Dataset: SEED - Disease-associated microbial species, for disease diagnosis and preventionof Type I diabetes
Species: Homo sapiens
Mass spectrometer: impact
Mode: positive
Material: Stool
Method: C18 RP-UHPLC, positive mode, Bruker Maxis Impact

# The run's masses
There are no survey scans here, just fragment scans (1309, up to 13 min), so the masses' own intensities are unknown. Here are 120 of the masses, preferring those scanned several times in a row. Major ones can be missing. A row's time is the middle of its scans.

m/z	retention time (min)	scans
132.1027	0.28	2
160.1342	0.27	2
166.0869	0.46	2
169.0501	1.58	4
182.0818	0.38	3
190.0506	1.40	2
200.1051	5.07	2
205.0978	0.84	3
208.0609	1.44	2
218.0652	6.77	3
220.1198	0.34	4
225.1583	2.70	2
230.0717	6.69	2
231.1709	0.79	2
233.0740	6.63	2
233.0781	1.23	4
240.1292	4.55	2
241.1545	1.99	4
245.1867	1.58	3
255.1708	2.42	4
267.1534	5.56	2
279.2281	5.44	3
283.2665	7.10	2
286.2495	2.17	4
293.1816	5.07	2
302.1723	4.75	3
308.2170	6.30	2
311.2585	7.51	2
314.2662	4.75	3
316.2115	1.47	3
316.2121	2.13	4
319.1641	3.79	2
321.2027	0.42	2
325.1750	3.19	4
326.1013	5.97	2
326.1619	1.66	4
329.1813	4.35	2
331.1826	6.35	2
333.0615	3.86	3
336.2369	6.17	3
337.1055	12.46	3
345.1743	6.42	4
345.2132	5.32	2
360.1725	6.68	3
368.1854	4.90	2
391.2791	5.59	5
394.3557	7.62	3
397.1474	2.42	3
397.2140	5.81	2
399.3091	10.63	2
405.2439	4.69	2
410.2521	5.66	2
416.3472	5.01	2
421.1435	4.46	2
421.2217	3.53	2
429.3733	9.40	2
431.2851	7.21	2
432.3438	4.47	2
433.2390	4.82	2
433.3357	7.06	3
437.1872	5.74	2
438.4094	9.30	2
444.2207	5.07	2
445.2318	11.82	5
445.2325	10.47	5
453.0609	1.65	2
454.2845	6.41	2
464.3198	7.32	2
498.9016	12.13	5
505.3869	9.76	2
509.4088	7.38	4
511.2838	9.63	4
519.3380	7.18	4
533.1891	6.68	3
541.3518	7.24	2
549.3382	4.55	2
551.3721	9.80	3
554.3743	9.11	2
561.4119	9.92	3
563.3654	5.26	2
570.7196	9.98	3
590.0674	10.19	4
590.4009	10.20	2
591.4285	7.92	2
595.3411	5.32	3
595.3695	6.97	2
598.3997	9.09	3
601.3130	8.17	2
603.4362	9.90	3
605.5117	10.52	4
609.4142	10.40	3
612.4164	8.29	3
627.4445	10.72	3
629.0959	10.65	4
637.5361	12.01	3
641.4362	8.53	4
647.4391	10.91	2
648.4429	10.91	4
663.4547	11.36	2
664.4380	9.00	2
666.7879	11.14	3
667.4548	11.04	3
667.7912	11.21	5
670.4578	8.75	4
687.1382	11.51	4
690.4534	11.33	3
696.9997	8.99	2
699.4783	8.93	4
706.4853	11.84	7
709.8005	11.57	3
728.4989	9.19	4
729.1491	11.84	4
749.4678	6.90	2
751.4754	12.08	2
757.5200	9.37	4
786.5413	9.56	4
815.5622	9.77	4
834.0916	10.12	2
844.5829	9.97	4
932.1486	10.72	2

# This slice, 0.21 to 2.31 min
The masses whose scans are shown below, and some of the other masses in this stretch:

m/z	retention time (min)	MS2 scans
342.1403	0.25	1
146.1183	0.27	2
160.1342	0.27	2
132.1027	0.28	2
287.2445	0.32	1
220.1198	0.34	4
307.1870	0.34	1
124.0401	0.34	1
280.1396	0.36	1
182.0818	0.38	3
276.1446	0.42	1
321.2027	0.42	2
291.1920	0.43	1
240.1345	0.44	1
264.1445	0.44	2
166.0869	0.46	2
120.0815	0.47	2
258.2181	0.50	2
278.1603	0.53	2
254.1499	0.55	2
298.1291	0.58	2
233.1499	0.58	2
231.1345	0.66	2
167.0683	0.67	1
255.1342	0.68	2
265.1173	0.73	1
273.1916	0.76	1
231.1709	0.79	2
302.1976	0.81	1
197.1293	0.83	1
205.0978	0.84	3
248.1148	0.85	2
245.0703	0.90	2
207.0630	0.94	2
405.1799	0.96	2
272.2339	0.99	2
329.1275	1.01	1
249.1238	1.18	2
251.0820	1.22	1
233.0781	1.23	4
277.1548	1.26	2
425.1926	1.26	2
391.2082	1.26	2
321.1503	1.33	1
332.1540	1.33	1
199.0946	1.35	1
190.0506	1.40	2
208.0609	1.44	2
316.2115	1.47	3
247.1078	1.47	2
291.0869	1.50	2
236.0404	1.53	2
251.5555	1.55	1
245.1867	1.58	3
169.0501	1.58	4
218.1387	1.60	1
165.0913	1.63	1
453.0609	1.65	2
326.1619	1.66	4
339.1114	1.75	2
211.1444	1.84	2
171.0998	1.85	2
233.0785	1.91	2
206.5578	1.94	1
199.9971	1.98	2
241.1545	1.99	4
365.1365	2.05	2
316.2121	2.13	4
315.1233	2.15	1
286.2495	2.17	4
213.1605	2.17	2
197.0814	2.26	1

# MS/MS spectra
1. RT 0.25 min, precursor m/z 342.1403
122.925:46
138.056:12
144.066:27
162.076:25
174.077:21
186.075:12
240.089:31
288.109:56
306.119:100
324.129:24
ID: Peaks explained: 324.129 C12H22NO9+, 306.119 C12H20NO8+, 288.109 C12H18NO7+, 240.089 C11H14NO5+, 162.076 C6H12NO4+, 144.066 C6H10NO3+. C12H24NO10+; most likely C12H23NO10 as [M+H]+. No structure assigned.

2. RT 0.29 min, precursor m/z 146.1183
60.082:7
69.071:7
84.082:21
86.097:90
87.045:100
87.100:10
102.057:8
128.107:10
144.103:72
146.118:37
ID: Assigned ions: 128.107 C7H14NO+, 87.045 C4H7O2+, 86.097 C5H12N+, 84.082 C5H10N+. Composition C7H16NO2+; not identified further.

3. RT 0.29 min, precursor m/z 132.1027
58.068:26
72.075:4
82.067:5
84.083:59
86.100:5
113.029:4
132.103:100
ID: C6H14NO2+; most likely C6H13NO2 as [M+H]+. No structure assigned.

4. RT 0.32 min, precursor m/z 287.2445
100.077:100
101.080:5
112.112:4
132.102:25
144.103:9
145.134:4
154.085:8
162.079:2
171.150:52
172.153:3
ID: Peaks explained: 171.150 C9H19N2O+, 145.134 C7H17N2O+, 144.103 C7H14NO2+, 132.102 C6H14NO2+, 112.112 C7H14N+, 100.077 C5H10NO+. Tentatively N1,N12-Diacetylspermine, CC(=O)NCCCNCCCCNCCCNC(C)=O (C14H30N4O2, [M+H]+). Class: Carboximidic acids and derivatives.
Ranked candidates for C14H30N4O2 [M+H]+:
- N1,N12-Diacetylspermine, CC(=O)NCCCNCCCCNCCCNC(C)=O 0.70
- other 0.30

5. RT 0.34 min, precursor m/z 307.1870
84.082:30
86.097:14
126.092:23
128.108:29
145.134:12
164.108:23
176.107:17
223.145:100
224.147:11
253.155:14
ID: Assigned product ions: 223.145 C12H19N2O2+, 128.108 C7H14NO+, 84.082 C5H10N+. C13H27N2O6+; most likely C13H26N2O6 as [M+H]+. No structure assigned. Class: Organooxygen compounds.
Ranked candidates for C13H26N2O6 [M+H]+:
- CC(=O)NCCCCCNCC(=O)C(O)C(O)C(O)CO (in silico) 0.18
- CC(=O)NCCCCCNCC1(O)OC(CO)C(O)C1O (in silico) 0.03
- other 0.79

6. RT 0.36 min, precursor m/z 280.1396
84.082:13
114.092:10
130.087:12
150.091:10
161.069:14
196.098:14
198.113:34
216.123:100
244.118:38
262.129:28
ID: Assigned product ions: 244.118 C11H18NO5+, 216.123 C10H18NO4+. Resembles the [M+H]+ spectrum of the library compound (CC(C)(C)C(N)C(=O)OCC(=O)C(O)C(O)C(O)CO, m/z 294.1547); the precursor differs by -CH2. Likely C11H21NO7, observed as [M+H]+. The scaffold is a hypothesis.

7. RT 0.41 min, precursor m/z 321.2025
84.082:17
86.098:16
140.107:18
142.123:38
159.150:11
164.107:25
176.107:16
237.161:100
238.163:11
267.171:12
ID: Fragments: 237.161 C13H21N2O2+, 164.107 C10H14NO+, 142.123 C8H16NO+, 140.107 C8H14NO+. C14H29N2O6+; most likely C14H28N2O6 as [M+H]+. No structure assigned.
Ranked candidates for C14H28N2O6 [M+H]+:
- CCC(=O)NCCCCCNCC(=O)C(O)C(O)C(O)CO (in silico) 0.20
- other 0.80

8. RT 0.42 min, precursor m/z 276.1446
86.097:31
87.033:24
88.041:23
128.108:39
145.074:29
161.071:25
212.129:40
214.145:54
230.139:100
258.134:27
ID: Fragment formulas: 230.139 C11H20NO4+, 214.145 C11H20NO3+. Composition C12H22NO6+; not identified further. Class: Carboxylic acids and derivatives.
Ranked candidates for C12H23NO7 [M+H-H2O]+:
- CC(C)CC(NCC(=O)C(O)C(O)C(O)CO)C(=O)O 0.17
- CC(C)CC(NC(C=O)C(O)C(O)C(O)CO)C(=O)O 0.16
- other 0.67

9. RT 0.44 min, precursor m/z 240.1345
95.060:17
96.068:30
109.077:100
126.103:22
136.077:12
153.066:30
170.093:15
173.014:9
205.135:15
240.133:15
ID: Fragment formulas: 153.066 C7H9N2O2+, 126.103 C6H12N3+, 109.077 C6H9N2+, 95.060 C5H7N2+. C11H18N3O3+; most likely C11H17N3O3 as [M+H]+. No structure assigned. Class: Carboxylic acids and derivatives.
Ranked candidates for C11H17N3O3 [M+H]+:
- CCCC(=O)NC(Cc1cncn1C)C(=O)O (in silico) 0.22
- other 0.78

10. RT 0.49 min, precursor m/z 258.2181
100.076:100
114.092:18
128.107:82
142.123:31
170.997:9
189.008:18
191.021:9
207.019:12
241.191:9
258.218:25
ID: Fragment formulas: 142.123 C8H16NO+, 128.107 C7H14NO+, 100.076 C5H10NO+. C13H28N3O2+; most likely C13H27N3O2 as [M+H]+. No structure assigned.
Ranked candidates for C13H27N3O2 [M+H]+:
- CCCC(=O)NCCCCNCCCNC(C)=O (in silico) 0.12
- CCCC(=O)NCCCNCCCCNC(C)=O (in silico) 0.07
- other 0.81

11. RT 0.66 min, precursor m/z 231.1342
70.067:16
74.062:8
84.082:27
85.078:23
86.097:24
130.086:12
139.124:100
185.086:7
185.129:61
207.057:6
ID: Precursor loses CH2O2 to 185.129, C6H10O4 to 85.078. Low-mass fragments fit 139.124 C8H15N2+, 86.097 C5H12N+, 85.078 C4H9N2+, 84.082 C5H10N+, 70.067 C4H8N+. Candidate ion formulas, none certain: C10H19N2O4+ 0.81. The first would be C10H18N2O4 as [M+H]+. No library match. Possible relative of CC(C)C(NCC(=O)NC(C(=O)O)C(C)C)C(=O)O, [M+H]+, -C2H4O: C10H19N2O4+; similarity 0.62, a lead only.

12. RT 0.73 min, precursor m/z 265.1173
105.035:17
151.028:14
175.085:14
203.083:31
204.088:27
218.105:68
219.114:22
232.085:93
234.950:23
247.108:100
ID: Precursor loses H2O to 247.108, CH2O2 to 219.114. Fragment formulas: 247.108 C13H15N2O3+, 219.114 C12H15N2O2+, 203.083 C11H11N2O2+. Tentative composition C13H17N2O4+.

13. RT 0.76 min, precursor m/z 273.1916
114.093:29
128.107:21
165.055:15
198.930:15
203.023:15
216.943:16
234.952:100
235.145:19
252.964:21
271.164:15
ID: No formula scored well. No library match.

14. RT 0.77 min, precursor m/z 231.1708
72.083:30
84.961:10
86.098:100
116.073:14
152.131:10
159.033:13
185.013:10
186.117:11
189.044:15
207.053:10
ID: Tentative composition C11H23N2O3+. Class: Carboxylic acids and derivatives.

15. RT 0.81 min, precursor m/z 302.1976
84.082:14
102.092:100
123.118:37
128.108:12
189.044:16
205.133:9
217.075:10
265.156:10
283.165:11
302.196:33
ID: Tentative composition C15H28NO5+. Class: Fatty Acyls. This scan alone may not settle the call.

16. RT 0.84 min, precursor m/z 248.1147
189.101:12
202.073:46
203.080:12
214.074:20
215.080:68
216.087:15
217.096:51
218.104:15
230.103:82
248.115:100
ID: Precursor loses H2O to 230.103, CH2O to 218.104, C2H6O to 202.073. C11H14N5O2+; most likely C11H13N5O2 as [M+H]+. No structure assigned. This scan alone may not settle the call.
Ranked candidates for C11H13N5O2 [M+H]+:
- CC(CO)c1cn2c3nc[nH]c3c(=O)n(C)c2n1 (in silico) 0.11
- other 0.89

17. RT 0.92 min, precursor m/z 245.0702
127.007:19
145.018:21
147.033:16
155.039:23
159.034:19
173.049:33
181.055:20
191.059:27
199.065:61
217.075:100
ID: Reads as metal adduct ion. This scan alone may not settle the call.

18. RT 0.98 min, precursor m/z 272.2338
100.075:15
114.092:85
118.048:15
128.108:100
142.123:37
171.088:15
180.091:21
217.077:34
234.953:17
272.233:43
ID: Candidate ion formulas, none certain: C14H30N3O2+ 0.18. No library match.

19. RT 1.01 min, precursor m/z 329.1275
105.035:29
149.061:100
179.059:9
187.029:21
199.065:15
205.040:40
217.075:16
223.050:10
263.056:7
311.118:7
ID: Candidate ion formulas, none certain: C13H21N4O4S+ 0.09. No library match.

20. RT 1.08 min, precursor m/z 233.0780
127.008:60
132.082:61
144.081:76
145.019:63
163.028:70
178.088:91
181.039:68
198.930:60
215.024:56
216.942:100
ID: Tentative composition C11H14NaO4+. This ion alone may not settle the call. Much of the strong signal is not assigned to this ion.

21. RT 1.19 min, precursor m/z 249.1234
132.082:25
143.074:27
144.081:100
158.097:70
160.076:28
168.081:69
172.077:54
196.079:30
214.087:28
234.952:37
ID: Precursor loses H2O + NH3 to 214.087. C13H17N2O3+; most likely C13H16N2O3 as [M+H]+. No structure assigned.
Ranked candidates for C13H16N2O3 [M+H]+:
- 2-amino-3-[2-(2-hydroxyethyl)-1H-indol-3-yl]propanoic acid, NC(Cc1c(CCO)[nH]c2ccccc12)C(=O)O 0.26
- NC(CC12COCC1Nc1ccccc12)C(=O)O 0.06
- NC(CC12CCOC1Nc1ccccc12)C(=O)O 0.04
- NC(CC12OCCC1Nc1ccccc12)C(=O)O 0.04
- other 0.60

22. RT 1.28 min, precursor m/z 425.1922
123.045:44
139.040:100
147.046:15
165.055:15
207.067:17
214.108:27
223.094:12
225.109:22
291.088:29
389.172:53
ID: Precursor loses 2 H2O to 389.172. Candidate ion formulas, none certain: C20H29N2O8+ 0.39. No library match.

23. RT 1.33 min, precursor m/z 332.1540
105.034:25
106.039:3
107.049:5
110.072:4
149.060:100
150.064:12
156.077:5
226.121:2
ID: Fragments: 149.060 C9H9O2+, 107.049 C7H7O+, 105.034 C7H5O+. [M+NH4]+ of C18H18O5; probably Diethylene glycol dibenzoate, O=C(OCCOCCOC(=O)c1ccccc1)c1ccccc1 or a near isomer. Class: Benzene and substituted derivatives.
Ranked candidates for C18H18O5 [M+NH4]+:
- Diethylene glycol dibenzoate, O=C(OCCOCCOC(=O)c1ccccc1)c1ccccc1 0.47
- other 0.53

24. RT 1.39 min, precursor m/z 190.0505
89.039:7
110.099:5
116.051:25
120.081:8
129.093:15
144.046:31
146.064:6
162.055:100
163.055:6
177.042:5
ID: Precursor loses CO to 162.055, CH2O2 to 144.046, C2H2O3 to 116.051. [M+H]+ of C10H7NO3, probably Kynurenic acid, O=C(O)c1cc(=O)c2ccccc2[nH]1. Class: Quinolines and derivatives.
Ranked candidates for C10H7NO3 [M+H]+:
- Kynurenic acid, O=C(O)c1cc(=O)c2ccccc2[nH]1 0.76
- 8-hydroxy-2-quinolinecarboxylic acid, O=C(O)c1ccc2cccc(O)c2n1 0.05
- other 0.19

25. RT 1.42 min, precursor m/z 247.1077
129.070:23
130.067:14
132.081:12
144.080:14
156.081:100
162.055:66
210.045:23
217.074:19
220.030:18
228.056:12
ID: Peaks explained: 162.055 C9H8NO2+, 156.081 C11H10N+, 130.067 C9H8N+, 129.070 C10H9+. C13H15N2O3+; most likely C13H14N2O3 as [M+H]+. No structure assigned.
Ranked candidates for C13H14N2O3 [M+H]+:
- O=C(O)C1Cc2c([nH]c3ccccc23)C(CO)N1 0.07
- NC1CCc2cccc3c2N(C1=O)C(C(=O)O)C3 0.04
- other 0.89

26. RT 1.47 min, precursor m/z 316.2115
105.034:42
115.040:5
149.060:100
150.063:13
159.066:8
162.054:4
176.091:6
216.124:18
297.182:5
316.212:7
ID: [M+H]+ of C16H29NO5; a weak lead is COC(=O)CCC(=O)OCCN1C(C)(C)CC(O)CC1(C)C or something close to it.
Ranked candidates for C16H29NO5 [M+H]+:
- COC(=O)CCC(=O)OCCN1C(C)(C)CC(O)CC1(C)C 0.41
- C=C(CC(=O)OC)OOCCN1C(C)(C)CC(O)CC1(C)C 0.07
- COC(=O)CCC(=O)OCCN1C(C)(C)CCC(O)C1(C)C 0.05
- other 0.47

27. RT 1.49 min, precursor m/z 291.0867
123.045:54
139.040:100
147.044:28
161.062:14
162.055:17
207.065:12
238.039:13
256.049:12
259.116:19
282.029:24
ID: Assigned ions: 139.040 C7H7O3+, 123.045 C7H7O2+. Tentatively epicatechin, Oc1cc(O)c2c(c1)OC(c1ccc(O)c(O)c1)C(O)C2 (C15H14O6, [M+H]+). Class: Flavonoids.
Ranked candidates for C15H14O6 [M+H]+:
- epicatechin, Oc1cc(O)c2c(c1)OC(c1ccc(O)c(O)c1)C(O)C2 0.52
- 3`,4,4`,5,7-Pentahydroxyflavan, Oc1cc(O)c2c(c1)OC(c1ccc(O)c(O)c1)CC2O 0.05
- other 0.43

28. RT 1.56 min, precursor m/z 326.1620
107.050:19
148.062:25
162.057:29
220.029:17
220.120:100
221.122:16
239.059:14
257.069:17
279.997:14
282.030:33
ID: A weak lead: CAR 7:1;O2, C14H25NO6, [M+Na]+. This ion alone may not settle the call.

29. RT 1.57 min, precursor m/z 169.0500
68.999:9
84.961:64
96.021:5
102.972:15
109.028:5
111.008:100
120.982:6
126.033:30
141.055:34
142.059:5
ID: Precursor loses CO to 141.055. Fragment formulas: 141.055 C7H9O3+, 111.008 C5H3O3+, 109.028 C6H5O2+. Tentatively 2,6-Dimethoxyquinone, COC1=CC(=O)C=C(OC)C1=O (C8H8O4, [M+H]+). Class: Organooxygen compounds.
Ranked candidates for C8H8O4 [M+H]+:
- 2,6-Dimethoxyquinone, COC1=CC(=O)C=C(OC)C1=O 0.58
- 2,5-Dimethoxy-1,4-benzoquinone, COC1=CC(=O)C(OC)=CC1=O 0.14
- 4,5-dimethoxycyclohexa-3,5-diene-1,2-dione, COC1=CC(=O)C(=O)C=C1OC 0.05
- 3,5-dimethoxycyclohexa-3,5-diene-1,2-dione, COC1=CC(=O)C(=O)C(OC)=C1 0.04
- other 0.19

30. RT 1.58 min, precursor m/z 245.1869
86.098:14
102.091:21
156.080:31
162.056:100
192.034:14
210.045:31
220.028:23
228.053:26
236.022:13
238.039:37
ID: Tentative composition C12H25N2O3+. This scan alone may not settle the call. Much of the strong signal is not assigned to this ion.

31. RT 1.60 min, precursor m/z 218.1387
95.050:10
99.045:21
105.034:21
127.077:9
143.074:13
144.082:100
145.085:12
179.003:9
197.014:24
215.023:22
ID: Composition C10H20NO4+; not identified further.

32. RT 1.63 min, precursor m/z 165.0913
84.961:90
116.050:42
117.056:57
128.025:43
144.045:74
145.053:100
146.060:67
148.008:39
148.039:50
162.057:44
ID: Tentative composition C10H13O2+. This scan alone may not settle the call. Much of the strong signal is not assigned to this ion.

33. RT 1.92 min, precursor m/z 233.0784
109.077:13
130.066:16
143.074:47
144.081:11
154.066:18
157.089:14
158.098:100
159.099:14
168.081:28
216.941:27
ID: Composition C11H14NaO4+; not identified further. This ion alone may not settle the call. Much of the strong signal is not assigned to this ion.

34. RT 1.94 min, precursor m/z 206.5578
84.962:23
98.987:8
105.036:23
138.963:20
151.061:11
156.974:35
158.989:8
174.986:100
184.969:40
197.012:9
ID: Reads as inorganic or metal-containing ion.

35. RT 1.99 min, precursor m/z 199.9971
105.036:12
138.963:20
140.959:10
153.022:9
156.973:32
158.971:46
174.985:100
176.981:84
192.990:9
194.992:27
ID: Reads as inorganic or metal-containing ion.

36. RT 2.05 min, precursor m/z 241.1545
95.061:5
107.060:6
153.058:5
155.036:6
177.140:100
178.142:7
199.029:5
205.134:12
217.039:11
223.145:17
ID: Precursor loses H2O to 223.145, 2 H2O to 205.134, CH2O2 + H2O to 177.140. Candidate ion formulas, none certain: C12H21N2O3+ 0.75. The first would be C12H20N2O3 as [M+H]+. If C12H21N2O3+: assigned product ions: 223.145 C12H19N2O2+, 177.140 C11H17N2+. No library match.

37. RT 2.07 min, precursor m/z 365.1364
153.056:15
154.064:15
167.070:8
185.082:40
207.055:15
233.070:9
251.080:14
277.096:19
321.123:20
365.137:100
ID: Candidate ion formulas, none certain: C17H21N2O7+ 0.14. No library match.

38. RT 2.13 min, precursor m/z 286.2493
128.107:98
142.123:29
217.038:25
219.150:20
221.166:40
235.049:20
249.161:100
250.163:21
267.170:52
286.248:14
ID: No formula scored well. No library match.

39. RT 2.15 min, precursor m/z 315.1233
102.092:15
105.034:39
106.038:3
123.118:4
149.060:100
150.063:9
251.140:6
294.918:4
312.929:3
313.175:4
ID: [M+H]+ of C18H18O5, probably Diethylene glycol dibenzoate, O=C(OCCOCCOC(=O)c1ccccc1)c1ccccc1. This scan alone may not settle the call.
Ranked candidates for C18H18O5 [M+H]+:
- Diethylene glycol dibenzoate, O=C(OCCOCCOC(=O)c1ccccc1)c1ccccc1 0.86
- other 0.14

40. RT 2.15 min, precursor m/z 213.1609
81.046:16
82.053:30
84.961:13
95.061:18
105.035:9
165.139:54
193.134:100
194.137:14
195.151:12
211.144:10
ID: Precursor loses H2O to 195.151. C11H21N2O2+; most likely C11H20N2O2 as [M+H]+. No structure assigned.

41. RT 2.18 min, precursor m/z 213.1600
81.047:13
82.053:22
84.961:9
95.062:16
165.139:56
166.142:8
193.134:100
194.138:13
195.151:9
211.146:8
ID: C11H21N2O2+; most likely C11H20N2O2 as [M+H]+. No structure assigned.

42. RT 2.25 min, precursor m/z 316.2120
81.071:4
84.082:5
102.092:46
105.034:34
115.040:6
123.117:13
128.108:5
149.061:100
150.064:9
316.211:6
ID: A weak lead: CAR 9:1;O, C16H29NO5, [M+H]+. This scan alone may not settle the call.

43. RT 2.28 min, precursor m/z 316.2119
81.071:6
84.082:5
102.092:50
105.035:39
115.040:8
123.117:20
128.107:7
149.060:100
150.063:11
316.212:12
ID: A weak lead: CAR 9:1;O, C16H29NO5, [M+H]+. This scan alone may not settle the call.

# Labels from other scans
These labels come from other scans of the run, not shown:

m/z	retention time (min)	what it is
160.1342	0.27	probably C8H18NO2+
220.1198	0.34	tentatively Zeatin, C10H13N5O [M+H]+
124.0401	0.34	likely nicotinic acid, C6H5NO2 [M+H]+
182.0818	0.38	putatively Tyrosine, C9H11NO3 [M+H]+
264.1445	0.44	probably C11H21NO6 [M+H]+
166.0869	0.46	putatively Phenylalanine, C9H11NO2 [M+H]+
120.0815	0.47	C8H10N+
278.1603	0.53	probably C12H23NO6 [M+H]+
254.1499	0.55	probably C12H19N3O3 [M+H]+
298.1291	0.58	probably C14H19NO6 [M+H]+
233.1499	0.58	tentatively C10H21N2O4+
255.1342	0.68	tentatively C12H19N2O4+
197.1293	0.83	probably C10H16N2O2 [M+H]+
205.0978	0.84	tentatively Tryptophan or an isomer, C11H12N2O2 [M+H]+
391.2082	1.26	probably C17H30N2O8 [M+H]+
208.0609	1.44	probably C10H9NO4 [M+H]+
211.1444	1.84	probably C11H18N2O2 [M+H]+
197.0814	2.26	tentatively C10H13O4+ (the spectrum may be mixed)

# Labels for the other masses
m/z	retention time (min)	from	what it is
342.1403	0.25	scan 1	probably C12H23NO10 [M+H]+
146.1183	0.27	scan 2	C7H16NO2+
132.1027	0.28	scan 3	probably C6H13NO2 [M+H]+
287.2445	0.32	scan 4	tentatively N1,N12-Diacetylspermine, C14H30N4O2 [M+H]+
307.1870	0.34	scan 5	probably C13H26N2O6 [M+H]+
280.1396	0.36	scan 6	probably C11H21NO7 [M+H]+
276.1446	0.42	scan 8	C12H22NO6+
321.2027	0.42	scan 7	probably C14H28N2O6 [M+H]+
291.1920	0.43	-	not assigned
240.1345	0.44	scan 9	probably C11H17N3O3 [M+H]+
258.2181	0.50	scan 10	probably C13H27N3O2 [M+H]+
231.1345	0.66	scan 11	not assigned
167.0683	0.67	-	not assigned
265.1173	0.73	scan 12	tentatively C13H17N2O4+
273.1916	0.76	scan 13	not assigned
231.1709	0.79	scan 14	tentatively C11H23N2O3+
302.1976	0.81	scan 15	tentatively C15H28NO5+
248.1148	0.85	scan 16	probably C11H13N5O2 [M+H]+
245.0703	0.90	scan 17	probably a metal adduct ion
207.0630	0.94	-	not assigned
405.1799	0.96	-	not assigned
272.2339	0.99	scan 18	not assigned
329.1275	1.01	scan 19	not assigned
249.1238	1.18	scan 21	probably C13H16N2O3 [M+H]+
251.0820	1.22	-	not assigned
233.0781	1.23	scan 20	tentatively C11H14NaO4+ (the spectrum may be mixed)
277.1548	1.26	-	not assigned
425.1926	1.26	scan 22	not assigned
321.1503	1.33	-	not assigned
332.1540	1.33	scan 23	likely Diethylene glycol dibenzoate or an isomer, C18H18O5 [M+NH4]+, usually a lab contaminant
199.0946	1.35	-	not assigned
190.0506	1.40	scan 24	likely Kynurenic acid, C10H7NO3 [M+H]+
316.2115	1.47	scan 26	tentatively COC(=O)CCC(=O)OCCN1C(C)(C)CC(O)CC1(C)C or an isomer, C16H29NO5 [M+H]+, usually a lab contaminant
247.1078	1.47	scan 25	probably C13H14N2O3 [M+H]+
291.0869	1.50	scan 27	tentatively epicatechin, C15H14O6 [M+H]+
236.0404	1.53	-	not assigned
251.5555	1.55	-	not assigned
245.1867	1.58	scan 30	tentatively C12H25N2O3+ (the spectrum may be mixed)
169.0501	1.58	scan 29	tentatively 2,6-Dimethoxyquinone, C8H8O4 [M+H]+
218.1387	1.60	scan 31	probably C10H20NO4+
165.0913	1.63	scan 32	tentatively C10H13O2+ (the spectrum may be mixed)
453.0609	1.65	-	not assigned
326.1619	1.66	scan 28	tentatively CAR 7:1;O2, C14H25NO6 [M+Na]+
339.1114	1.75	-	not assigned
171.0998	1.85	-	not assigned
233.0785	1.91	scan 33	probably C11H14NaO4+ (the spectrum may be mixed)
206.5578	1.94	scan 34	probably an inorganic or metal-containing ion
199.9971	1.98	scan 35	probably an inorganic or metal-containing ion
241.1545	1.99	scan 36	not assigned
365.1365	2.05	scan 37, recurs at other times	not assigned (perhaps background, or a peak's tail)
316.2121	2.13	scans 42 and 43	tentatively CAR 9:1;O, C16H29NO5 [M+H]+
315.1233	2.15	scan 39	likely Diethylene glycol dibenzoate, C18H18O5 [M+H]+, usually a lab contaminant
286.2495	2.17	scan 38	not assigned
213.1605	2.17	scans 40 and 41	probably C11H20N2O2 [M+H]+